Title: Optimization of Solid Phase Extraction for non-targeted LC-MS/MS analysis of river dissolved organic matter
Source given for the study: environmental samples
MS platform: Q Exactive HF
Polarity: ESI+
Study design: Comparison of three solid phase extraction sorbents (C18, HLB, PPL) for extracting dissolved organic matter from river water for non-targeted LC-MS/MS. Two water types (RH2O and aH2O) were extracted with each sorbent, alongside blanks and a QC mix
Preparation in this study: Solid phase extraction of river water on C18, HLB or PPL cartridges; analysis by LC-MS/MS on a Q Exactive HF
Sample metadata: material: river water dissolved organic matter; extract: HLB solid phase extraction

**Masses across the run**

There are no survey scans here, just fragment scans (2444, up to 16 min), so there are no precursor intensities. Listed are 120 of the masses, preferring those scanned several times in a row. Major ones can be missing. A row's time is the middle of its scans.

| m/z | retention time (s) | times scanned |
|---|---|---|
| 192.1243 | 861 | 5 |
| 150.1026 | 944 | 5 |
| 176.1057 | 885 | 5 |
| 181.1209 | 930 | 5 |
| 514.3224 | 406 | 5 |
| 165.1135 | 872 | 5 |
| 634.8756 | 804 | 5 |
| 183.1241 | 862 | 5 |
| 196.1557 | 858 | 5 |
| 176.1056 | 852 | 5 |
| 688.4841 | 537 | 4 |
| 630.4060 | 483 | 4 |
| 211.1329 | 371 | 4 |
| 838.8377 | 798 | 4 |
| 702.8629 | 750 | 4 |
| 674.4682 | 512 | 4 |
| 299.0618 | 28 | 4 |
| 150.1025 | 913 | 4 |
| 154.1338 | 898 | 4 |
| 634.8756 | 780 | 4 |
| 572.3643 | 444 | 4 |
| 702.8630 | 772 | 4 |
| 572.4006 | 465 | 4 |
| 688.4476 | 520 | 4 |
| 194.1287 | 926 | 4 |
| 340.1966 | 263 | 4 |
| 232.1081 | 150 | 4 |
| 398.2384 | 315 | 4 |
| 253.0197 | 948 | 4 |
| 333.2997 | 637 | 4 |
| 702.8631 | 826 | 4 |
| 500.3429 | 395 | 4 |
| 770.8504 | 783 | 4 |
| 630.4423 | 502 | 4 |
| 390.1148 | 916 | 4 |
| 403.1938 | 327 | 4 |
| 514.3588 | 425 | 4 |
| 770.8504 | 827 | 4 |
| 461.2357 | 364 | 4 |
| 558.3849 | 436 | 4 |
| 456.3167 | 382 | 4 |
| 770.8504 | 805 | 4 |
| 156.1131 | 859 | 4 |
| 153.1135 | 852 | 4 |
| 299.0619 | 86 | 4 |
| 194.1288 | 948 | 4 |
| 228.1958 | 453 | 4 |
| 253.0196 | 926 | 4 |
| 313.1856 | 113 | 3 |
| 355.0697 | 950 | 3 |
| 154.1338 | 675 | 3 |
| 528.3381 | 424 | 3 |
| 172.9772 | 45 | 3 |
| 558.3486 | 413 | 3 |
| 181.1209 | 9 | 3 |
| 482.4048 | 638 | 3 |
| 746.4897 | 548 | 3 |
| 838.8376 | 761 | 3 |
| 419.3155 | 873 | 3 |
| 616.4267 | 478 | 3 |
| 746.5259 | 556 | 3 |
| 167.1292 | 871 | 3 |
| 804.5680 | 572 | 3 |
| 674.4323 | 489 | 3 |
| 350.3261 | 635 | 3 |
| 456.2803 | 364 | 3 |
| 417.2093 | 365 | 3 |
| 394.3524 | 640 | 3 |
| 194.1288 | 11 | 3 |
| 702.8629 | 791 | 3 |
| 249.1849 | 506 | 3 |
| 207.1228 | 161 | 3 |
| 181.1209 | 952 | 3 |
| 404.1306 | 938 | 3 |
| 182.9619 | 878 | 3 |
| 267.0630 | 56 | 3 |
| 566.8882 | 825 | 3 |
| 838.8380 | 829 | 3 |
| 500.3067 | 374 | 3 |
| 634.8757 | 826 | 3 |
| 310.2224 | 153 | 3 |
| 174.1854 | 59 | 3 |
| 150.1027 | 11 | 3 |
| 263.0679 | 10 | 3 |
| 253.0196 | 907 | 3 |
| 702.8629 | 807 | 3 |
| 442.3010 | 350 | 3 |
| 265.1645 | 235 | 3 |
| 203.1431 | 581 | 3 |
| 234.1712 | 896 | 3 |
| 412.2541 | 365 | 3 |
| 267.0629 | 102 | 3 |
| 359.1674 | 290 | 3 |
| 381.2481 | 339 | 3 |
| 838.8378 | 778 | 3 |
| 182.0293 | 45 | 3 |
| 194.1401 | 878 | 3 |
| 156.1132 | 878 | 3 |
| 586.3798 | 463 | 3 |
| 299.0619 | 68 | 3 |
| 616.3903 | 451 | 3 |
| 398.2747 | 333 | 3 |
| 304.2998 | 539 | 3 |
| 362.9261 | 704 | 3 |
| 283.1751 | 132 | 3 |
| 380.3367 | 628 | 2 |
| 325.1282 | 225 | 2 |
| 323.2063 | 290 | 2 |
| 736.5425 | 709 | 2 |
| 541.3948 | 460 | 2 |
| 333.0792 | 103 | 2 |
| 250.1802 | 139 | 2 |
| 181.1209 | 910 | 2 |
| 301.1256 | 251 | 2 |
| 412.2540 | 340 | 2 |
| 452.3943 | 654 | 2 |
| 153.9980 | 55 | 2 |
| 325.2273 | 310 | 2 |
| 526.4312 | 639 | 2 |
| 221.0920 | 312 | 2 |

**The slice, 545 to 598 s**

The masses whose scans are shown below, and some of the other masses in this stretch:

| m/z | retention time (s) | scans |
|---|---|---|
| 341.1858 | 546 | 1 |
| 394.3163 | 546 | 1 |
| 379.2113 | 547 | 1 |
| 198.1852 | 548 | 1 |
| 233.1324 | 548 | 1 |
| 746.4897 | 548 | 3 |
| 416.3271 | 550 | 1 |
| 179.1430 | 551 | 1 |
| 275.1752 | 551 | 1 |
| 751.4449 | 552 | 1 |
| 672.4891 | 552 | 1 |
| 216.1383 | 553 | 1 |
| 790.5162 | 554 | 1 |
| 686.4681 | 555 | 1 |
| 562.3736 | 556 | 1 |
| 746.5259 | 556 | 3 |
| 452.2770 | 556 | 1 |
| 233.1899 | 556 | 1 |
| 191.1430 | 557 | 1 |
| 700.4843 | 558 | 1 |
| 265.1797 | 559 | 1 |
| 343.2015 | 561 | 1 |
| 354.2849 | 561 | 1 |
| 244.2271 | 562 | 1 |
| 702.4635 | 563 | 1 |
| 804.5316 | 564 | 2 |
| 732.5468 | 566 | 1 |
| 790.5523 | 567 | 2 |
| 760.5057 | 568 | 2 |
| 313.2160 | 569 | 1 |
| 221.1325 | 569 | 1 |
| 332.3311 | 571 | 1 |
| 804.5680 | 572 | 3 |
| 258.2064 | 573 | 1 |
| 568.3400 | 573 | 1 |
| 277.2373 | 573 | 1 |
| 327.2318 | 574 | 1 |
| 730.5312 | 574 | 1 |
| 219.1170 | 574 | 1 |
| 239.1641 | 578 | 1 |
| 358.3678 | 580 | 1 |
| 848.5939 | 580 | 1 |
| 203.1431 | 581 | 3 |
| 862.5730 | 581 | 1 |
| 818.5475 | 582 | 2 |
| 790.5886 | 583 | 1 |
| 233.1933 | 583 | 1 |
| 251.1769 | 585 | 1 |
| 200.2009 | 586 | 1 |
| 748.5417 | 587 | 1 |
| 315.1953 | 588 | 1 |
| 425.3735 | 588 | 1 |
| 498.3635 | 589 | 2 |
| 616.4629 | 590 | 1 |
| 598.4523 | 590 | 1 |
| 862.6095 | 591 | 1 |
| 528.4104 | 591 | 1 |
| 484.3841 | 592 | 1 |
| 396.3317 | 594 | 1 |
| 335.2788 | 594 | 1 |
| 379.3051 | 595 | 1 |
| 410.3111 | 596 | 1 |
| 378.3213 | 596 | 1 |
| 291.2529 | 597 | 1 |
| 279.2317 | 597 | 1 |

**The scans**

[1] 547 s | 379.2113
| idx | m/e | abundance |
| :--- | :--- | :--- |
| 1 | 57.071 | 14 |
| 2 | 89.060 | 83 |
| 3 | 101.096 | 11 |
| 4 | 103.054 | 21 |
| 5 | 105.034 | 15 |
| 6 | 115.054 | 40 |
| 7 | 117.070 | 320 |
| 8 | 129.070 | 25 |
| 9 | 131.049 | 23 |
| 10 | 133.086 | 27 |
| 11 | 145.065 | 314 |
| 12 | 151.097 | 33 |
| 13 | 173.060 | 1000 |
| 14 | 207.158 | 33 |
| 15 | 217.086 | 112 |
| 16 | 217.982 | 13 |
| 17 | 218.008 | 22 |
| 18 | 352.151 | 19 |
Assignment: Likely formula C21H30O6 ([M+H]+, ion C21H31O6+). Estimated probability 0.90. Likely class: Benzene and substituted derivatives.

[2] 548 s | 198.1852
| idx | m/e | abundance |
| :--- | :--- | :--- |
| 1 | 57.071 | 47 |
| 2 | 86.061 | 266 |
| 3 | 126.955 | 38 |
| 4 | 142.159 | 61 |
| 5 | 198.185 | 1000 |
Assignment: [M+H]+ of C12H23NO; best candidate, uncertain: N-Octyl-2-pyrrolidone, CCCCCCCCN1CCCC1=O. Estimated probability 0.51.
Structure candidates for C12H23NO [M+H]+, most likely first:
  N-Octyl-2-pyrrolidone, CCCCCCCCN1CCCC1=O: 51%
  not listed: 49%

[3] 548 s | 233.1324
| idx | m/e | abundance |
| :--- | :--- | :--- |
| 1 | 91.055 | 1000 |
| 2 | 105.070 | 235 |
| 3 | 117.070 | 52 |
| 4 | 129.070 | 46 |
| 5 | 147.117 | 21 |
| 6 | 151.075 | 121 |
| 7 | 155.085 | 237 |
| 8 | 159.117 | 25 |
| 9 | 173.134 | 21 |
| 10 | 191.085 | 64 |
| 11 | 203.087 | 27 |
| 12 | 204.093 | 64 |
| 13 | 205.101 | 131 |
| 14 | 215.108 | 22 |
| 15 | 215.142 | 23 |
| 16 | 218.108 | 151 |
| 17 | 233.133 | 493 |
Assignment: The ion is C18H17+. Estimated probability 1.00.

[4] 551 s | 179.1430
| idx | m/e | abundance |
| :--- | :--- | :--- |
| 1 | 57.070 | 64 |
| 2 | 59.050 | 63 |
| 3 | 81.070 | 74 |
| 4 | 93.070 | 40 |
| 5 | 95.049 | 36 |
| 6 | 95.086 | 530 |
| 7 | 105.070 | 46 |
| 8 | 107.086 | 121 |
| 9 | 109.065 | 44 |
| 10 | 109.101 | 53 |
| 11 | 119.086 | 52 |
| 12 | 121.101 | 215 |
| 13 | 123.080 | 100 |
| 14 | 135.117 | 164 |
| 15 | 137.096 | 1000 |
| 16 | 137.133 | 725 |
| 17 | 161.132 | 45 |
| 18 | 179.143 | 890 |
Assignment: Likely formula C12H18O ([M+H]+, ion C12H19O+). Estimated probability 0.75.

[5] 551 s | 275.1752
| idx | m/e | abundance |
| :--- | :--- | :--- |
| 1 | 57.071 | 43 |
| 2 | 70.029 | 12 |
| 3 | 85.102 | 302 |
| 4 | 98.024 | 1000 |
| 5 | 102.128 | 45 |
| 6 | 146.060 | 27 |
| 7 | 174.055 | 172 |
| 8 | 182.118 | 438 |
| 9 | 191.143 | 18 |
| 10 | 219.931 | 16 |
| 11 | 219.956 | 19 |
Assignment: Likely formula C16H22N2O2 ([M+H]+, ion C16H23N2O2+). Estimated probability 0.96. Likely class: Benzene and substituted derivatives.

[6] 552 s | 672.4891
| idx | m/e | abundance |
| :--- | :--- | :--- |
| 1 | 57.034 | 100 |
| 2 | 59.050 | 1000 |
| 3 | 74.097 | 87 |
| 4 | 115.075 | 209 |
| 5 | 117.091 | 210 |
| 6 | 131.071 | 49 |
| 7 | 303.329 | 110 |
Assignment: Likely formula C33H66O12 ([M+NH4]+, ion C33H70NO12+). Estimated probability 0.80. Likely class: Organooxygen compounds.
Structure candidates, most likely first:
  CC(O)COC(C)COC(C)COC(C)COC(C)COC(C)COC(C)COC(C)COC(C)COC(C)COCC1CO1 as [M+NH4]+ (in silico): 13%
  CC(O)COC(C)COC(C)COCCN(CCOCC(C)OCC(C)OCC(C)O)CCOC(C)COC(C)COC(C)CO as [M+H]+: 13%
  not listed: 74%

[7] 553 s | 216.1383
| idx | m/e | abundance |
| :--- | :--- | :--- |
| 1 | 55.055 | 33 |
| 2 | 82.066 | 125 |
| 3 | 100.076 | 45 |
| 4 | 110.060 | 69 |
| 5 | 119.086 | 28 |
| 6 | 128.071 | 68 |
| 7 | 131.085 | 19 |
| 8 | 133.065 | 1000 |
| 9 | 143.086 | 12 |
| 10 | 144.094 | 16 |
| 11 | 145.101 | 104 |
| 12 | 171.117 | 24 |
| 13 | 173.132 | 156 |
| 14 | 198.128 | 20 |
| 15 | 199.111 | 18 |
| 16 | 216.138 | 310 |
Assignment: Likely formula C14H17NO ([M+H]+, ion C14H18NO+). Estimated probability 0.91.

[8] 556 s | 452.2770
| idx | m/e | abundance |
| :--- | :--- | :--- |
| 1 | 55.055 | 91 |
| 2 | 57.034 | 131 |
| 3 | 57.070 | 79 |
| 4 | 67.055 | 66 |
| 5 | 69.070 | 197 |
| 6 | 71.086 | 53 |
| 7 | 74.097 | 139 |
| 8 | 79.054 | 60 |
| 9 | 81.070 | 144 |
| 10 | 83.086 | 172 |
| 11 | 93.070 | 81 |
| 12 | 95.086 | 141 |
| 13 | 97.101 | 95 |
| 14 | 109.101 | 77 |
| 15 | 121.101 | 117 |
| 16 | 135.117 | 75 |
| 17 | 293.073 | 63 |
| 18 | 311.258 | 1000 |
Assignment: Fragment formulas: 311.258 C19H35O3+, 69.070 C5H9+. Fragments are those of a lysophosphatidylethanolamine. Mass fits LPE 16:1, C21H42NO7P, as [M+H]+. Double-bond position and branching are not determined.

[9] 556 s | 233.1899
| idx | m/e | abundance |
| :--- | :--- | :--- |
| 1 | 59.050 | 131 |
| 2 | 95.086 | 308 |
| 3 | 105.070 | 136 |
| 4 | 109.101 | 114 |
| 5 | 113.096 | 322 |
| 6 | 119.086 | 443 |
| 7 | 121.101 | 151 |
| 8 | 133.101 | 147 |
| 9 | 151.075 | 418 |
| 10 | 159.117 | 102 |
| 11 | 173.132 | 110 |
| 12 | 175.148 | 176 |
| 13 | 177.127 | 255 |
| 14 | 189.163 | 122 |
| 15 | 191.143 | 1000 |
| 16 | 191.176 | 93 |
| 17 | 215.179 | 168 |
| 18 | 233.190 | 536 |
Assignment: The ion is C16H25O+. Estimated probability 1.00.

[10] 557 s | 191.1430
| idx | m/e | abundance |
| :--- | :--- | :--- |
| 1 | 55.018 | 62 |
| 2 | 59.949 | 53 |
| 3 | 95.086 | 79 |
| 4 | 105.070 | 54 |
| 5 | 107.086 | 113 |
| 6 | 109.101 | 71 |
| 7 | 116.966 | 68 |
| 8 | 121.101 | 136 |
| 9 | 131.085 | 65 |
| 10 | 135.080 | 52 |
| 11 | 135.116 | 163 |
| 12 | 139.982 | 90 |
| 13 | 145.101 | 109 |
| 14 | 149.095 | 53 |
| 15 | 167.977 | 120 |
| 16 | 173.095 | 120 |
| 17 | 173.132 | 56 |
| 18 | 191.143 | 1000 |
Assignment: Fragment formulas: 145.101 C11H13+, 135.116 C10H15+, 121.101 C9H13+, 107.086 C8H11+. The ion is C13H19O+. Estimated probability 0.96.
Structure candidates for C13H18O [M+H]+, most likely first:
  Megastigmatrienone, C=CC=CC1C(C)=CC(=O)CC1(C)C: 11%
  10,10-dimethyltricyclo[7.1.1.02,7]undec-2-en-4-one, CC1(C)C2CC3CCC(=O)C=C3C1C2: 8%
  2-ethenyl-4,6,6-trimethylspiro[2.5]oct-4-en-8-one, C=CC1CC12C(=O)CC(C)(C)C=C2C: 7%
  C=C1CCCC2C(C=O)=CCCC12C: 5%
  not listed: 69%

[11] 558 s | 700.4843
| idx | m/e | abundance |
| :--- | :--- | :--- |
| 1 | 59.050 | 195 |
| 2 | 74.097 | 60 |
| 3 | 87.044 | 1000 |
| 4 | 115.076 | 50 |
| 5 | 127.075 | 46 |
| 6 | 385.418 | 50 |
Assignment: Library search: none. Candidate ion formulas, none certain: C34H70NO13+ 0.41. Fragments with one fitting formula: 87.044 C4H7O2+, 74.097 C4H12N+.

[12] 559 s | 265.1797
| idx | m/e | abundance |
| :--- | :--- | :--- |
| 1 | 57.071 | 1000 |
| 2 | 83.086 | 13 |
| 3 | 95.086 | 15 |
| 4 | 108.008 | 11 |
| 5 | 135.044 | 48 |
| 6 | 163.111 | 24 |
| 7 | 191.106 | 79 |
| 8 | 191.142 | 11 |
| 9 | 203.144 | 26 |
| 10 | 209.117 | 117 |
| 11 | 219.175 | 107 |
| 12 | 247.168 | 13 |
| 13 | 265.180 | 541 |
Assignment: Likely formula C16H24O3 ([M+H]+, ion C16H25O3+). Estimated probability 0.99.
Structure candidates for C16H24O3 [M+H]+, most likely first:
  2-(3,5-ditert-butyl-4-hydroxyphenyl)acetic acid, CC(C)(C)c1cc(CC(=O)O)cc(C(C)(C)C)c1O: 16%
  1-(3,5-ditert-butyl-4-hydroxyphenyl)-2-hydroxyethanone, CC(C)(C)c1cc(C(=O)CO)cc(C(C)(C)C)c1O (in silico): 3%
  not listed: 81%

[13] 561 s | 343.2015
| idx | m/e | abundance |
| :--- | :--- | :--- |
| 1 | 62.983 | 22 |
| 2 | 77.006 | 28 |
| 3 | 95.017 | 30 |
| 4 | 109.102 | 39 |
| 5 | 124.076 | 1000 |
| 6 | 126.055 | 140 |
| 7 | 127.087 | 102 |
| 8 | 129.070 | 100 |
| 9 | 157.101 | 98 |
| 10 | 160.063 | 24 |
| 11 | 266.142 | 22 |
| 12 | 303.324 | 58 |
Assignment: Fragment formulas: 157.101 C12H13+, 129.070 C10H9+, 127.087 C6H11N2O+, 126.055 C6H8NO2+, 124.076 C7H10NO+. Likely formula C20H26N2O3 ([M+H]+, ion C20H27N2O3+). Estimated probability 0.89.

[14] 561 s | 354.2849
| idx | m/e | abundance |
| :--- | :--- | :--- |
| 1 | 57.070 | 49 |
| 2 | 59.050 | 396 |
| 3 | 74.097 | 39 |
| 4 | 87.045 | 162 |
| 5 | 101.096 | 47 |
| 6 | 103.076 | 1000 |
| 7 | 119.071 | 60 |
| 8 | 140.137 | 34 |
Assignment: Likely formula C17H36O6 ([M+NH4]+, ion C17H40NO6+). Estimated probability 0.94. Likely class: Organooxygen compounds.
Structure candidates for C17H36O6 [M+NH4]+, most likely first:
  CCCCOCCOCCOCOCCOCCOCCCC: 42%
  not listed: 58%

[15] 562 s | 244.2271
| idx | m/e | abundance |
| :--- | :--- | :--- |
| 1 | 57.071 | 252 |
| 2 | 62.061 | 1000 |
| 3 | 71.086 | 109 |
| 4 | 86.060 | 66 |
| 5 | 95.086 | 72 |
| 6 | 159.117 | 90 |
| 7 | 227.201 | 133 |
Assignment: N-lauroylethanolamine, CCCCCCCCCCCC(=O)NCCO or a close isomer (C14H29NO2, [M+H]+). Estimated probability 0.91.

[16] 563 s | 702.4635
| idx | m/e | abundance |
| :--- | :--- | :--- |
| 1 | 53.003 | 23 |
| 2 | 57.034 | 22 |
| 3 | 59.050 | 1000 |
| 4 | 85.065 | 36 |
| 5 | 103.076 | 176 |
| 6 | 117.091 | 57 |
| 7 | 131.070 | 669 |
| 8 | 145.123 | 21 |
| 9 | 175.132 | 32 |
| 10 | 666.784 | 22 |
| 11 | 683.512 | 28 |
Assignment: Likely formula C33H64O14 ([M+NH4]+, ion C33H68NO14+). Estimated probability 0.91.

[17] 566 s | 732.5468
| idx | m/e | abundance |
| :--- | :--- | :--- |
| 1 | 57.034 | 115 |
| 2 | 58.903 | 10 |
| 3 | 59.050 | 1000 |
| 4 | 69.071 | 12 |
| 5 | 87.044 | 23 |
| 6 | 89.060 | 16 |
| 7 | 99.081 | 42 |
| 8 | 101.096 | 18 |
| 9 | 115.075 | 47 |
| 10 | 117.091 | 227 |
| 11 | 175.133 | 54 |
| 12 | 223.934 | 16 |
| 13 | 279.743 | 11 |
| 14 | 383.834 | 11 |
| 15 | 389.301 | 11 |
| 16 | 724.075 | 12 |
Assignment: PPG (12), CC(O)COC(C)COC(C)COC(C)COC(C)COC(C)COC(C)COC(C)COC(C)COC(C)COC(C)COC(C)CO; C36H74O13, [M+NH4]+. No standard was run. Estimated probability 0.95.
Structure candidates for C36H74O13 [M+NH4]+, most likely first:
  PPG (12), CC(O)COC(C)COC(C)COC(C)COC(C)COC(C)COC(C)COC(C)COC(C)COC(C)COC(C)COC(C)CO: 95%
  not listed: 5%

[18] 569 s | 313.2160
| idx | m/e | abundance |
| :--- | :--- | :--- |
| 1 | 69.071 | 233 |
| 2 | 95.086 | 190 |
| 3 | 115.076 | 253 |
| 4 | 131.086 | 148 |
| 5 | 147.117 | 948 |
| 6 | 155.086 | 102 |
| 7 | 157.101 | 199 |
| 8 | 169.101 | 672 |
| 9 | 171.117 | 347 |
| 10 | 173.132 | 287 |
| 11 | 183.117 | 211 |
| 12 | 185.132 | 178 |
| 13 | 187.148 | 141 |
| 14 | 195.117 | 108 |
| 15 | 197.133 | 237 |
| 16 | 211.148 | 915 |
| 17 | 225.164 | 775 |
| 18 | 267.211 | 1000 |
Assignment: The ion is C21H29O2+. Estimated probability 1.00. Likely class: Prenol lipids.

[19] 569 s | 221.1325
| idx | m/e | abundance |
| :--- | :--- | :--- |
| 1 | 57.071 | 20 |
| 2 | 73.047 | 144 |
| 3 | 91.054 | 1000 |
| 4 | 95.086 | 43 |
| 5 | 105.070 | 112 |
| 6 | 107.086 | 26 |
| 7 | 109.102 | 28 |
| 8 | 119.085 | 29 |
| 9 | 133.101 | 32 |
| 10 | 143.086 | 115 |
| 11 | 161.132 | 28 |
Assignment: Assigned product ions: 143.086 C11H11+, 105.070 C8H9+, 95.086 C7H11+, 91.054 C7H7+. The ion is C17H17+. Estimated probability 1.00.

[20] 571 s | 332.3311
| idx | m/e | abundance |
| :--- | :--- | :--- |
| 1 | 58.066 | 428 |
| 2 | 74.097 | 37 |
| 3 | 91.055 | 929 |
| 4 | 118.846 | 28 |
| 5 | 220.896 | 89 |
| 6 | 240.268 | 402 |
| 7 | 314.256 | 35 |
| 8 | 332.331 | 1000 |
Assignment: Benzyl-dimethyl-tetradecylammonium, CCCCCCCCCCCCCC[N+](C)(C)Cc1ccccc1 or a close isomer (C23H42N, [M]+). Estimated probability 0.96. Likely class: Benzene and substituted derivatives.

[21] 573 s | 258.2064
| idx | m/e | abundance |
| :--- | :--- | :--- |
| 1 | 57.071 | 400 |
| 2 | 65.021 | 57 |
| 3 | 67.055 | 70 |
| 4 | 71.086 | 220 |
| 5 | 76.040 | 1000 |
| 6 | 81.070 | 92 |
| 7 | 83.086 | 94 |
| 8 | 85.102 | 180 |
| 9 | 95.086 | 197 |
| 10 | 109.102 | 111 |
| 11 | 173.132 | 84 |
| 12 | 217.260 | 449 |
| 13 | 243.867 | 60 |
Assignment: [M+H]+, C14H27NO3, C(NC(=O)CCCCCCCCCCC)C(=O)O, N-Lauroylglycine [level 2] The spectrum does not place double bonds or branches.

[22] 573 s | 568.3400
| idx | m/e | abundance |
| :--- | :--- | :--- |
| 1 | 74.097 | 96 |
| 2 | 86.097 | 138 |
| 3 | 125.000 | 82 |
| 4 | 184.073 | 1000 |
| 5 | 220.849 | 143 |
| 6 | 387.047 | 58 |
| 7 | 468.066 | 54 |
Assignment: Peaks explained: 184.073 C5H15NO4P+, 125.000 C2H6O4P+, 86.097 C5H12N+, 74.097 C4H12N+. The ion is C30H51NO7P+. Estimated probability 0.98. Likely class: Glycerophospholipids.

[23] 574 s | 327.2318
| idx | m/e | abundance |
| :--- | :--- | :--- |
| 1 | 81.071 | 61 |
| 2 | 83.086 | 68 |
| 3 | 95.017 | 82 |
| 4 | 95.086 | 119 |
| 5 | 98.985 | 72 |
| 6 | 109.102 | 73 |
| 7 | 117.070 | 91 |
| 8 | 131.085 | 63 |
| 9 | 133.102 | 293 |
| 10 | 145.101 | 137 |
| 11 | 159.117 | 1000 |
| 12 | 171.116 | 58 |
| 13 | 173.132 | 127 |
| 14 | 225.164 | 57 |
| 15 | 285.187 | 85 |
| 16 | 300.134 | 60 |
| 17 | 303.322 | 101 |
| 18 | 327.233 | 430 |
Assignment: Likely formula C22H30O2 ([M+H]+, ion C22H31O2+). Estimated probability 0.73. Likely class: Prenol lipids.
Structure candidates for C22H30O2 [M+H]+, most likely first:
  CC(C)c1ccc2c(c1)CCC1C(C)(C=CC(=O)O)CCCC21C: 32%
  C=Cc1cc2c(cc1C(C)C)CCC1C(C)(C(=O)O)CCCC21C: 17%
  not listed: 51%

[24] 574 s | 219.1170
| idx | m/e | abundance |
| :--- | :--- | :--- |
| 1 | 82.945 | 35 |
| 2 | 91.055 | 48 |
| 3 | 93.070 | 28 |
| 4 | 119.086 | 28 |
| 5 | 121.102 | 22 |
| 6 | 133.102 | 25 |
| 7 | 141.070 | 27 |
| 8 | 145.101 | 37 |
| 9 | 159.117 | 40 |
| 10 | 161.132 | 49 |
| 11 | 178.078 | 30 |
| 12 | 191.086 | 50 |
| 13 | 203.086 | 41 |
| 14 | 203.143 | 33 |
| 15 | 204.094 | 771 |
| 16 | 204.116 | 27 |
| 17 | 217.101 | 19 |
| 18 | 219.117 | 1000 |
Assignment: The ion is C17H15+. Estimated probability 0.98.

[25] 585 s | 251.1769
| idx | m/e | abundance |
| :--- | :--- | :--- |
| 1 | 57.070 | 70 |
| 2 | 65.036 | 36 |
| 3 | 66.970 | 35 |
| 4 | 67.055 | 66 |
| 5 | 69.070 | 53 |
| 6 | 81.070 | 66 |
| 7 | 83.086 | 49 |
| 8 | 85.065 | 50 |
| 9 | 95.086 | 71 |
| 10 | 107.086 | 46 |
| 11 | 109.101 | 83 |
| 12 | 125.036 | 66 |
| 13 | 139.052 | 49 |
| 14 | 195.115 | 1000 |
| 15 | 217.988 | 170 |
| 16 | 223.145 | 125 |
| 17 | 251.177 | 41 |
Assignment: Fragment formulas: 195.115 C8H20O3P+, 125.036 C3H10O3P+, 109.101 C8H13+, 95.086 C7H11+, 67.055 C5H7+, 57.070 C4H9+. Likely formula C12H27O3P ([M+H]+, ion C12H28O3P+). Estimated probability 0.88. Likely class: Organic phosphonic acids and derivatives.
Structure candidates for C12H27O3P [M+H]+, most likely first:
  1-diethoxyphosphoryloctane, CCCCCCCCP(=O)(OCC)OCC: 48%
  not listed: 52%

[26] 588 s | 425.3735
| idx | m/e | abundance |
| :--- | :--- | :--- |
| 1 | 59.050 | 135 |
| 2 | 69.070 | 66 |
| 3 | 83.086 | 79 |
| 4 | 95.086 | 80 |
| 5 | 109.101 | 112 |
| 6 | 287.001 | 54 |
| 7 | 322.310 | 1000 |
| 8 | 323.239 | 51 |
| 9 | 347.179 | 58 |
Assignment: Tentatively CCCCCCCCC=CCCCCCCCC(=O)NCCC[N+](C)(C)CC(=O)[O-] or a related isomer (C25H48N2O3, [M+H]+). Estimated probability 0.59. Likely class: Carboxylic acids and derivatives.

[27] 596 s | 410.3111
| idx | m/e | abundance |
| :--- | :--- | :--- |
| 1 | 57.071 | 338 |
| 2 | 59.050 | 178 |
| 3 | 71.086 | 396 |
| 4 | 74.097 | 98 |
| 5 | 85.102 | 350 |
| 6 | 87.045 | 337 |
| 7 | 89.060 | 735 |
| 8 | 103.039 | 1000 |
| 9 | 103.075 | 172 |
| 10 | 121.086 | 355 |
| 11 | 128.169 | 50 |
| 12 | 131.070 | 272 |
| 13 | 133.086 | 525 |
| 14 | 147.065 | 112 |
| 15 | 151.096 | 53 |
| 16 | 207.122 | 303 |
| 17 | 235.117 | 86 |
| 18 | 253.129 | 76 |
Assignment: Tentatively 2-[2-[2-[2-(2-decoxyethoxy)ethoxy]ethoxy]ethoxy]acetic acid, CCCCCCCCCCOCCOCCOCCOCCOCC(=O)O or a related isomer (C20H40O7, [M+NH4]+). Estimated probability 0.57. Likely class: Carboxylic acids and derivatives.

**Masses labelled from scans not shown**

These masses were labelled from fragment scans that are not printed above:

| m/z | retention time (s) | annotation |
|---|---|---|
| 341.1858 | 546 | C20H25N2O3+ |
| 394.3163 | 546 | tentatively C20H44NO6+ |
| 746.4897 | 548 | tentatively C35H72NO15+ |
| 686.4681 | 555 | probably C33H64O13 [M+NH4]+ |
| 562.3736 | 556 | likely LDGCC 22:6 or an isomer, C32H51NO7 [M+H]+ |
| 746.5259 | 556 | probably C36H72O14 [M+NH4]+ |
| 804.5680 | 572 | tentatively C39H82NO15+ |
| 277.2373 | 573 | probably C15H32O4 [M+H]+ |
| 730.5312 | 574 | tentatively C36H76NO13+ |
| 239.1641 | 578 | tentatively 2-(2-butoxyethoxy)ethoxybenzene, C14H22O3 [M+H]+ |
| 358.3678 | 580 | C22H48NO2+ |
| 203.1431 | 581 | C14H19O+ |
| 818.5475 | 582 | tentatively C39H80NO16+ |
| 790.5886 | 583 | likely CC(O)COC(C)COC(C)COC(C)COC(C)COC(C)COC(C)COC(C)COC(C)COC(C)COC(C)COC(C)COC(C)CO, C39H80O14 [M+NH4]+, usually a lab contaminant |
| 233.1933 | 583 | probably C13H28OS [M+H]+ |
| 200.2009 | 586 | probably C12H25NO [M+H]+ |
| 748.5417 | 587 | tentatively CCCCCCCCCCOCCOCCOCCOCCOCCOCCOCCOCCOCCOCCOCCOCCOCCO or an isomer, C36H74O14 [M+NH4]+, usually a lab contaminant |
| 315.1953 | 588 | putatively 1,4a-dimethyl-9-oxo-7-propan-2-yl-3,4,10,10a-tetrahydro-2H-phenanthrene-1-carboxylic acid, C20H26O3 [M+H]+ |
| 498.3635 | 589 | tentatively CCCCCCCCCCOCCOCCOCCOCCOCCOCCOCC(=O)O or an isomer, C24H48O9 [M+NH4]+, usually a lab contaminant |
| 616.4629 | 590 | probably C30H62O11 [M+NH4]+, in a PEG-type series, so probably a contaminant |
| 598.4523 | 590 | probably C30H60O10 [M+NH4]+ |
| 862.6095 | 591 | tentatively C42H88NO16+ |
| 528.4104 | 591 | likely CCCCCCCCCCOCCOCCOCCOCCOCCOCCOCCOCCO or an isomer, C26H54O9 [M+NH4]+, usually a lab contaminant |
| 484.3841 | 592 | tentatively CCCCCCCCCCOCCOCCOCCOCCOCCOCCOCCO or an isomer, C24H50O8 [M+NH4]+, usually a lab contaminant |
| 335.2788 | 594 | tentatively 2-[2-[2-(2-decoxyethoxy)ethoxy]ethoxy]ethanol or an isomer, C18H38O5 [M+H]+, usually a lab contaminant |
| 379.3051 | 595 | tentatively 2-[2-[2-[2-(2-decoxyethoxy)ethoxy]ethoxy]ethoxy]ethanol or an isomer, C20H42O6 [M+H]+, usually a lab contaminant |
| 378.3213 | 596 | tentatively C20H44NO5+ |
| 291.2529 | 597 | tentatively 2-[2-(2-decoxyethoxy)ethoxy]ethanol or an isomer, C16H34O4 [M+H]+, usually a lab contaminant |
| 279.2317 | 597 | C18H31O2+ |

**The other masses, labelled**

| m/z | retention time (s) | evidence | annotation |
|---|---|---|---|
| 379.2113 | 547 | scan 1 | probably C21H30O6 [M+H]+ |
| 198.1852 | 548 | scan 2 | tentatively N-Octyl-2-pyrrolidone, C12H23NO [M+H]+, usually a lab contaminant |
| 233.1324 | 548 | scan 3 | C18H17+ |
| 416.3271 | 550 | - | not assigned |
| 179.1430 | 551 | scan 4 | probably C12H18O [M+H]+ |
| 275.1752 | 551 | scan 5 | probably C16H22N2O2 [M+H]+ |
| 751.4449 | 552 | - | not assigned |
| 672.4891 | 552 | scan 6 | probably C33H66O12 [M+NH4]+ |
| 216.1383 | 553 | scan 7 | probably C14H17NO [M+H]+ |
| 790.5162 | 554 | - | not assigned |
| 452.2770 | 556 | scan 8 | LPE 16:1, C21H42NO7P [M+H]+ |
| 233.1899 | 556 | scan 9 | C16H25O+ |
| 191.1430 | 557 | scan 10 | C13H19O+ |
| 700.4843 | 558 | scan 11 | not assigned |
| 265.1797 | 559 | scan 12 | probably C16H24O3 [M+H]+ |
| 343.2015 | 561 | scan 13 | probably C20H26N2O3 [M+H]+ |
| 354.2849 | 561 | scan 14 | probably C17H36O6 [M+NH4]+ |
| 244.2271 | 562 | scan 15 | N-lauroylethanolamine or an isomer, C14H29NO2 [M+H]+ |
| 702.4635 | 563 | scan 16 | probably C33H64O14 [M+NH4]+ |
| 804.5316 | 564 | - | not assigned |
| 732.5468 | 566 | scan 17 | PPG (12), C36H74O13 [M+NH4]+, usually a lab contaminant |
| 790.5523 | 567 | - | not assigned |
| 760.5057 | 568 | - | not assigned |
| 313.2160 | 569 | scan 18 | C21H29O2+ |
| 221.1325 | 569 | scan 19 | C17H17+ |
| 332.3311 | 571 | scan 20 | Benzyl-dimethyl-tetradecylammonium or an isomer, C23H42N [M]+, usually a lab contaminant |
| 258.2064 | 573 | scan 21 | putatively N-Lauroylglycine or an isomer, C14H27NO3 [M+H]+ |
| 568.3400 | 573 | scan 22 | C30H51NO7P+ |
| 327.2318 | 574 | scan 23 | probably C22H30O2 [M+H]+ |
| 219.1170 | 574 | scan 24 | C17H15+ |
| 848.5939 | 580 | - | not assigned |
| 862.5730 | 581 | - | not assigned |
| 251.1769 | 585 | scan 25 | probably C12H27O3P [M+H]+ |
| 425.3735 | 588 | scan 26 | tentatively CCCCCCCCC=CCCCCCCCC(=O)NCCC[N+](C)(C)CC(=O)[O-] or an isomer, C25H48N2O3 [M+H]+, usually a lab contaminant |
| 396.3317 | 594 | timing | probably [M+NH4]+ of the molecule that gives 379.3051 (C20H42O6), usually a lab contaminant |
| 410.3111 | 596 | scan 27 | tentatively 2-[2-[2-[2-(2-decoxyethoxy)ethoxy]ethoxy]ethoxy]acetic acid or an isomer, C20H40O7 [M+NH4]+, usually a lab contaminant |

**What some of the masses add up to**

- At 595 s, 2 masses probably come from one molecule, tentatively 2-[2-[2-[2-(2-decoxyethoxy)ethoxy]ethoxy]ethoxy]ethanol or an isomer (C20H42O6), usually a lab contaminant: 379.3051 [M+H]+ and 396.3317 [M+NH4]+.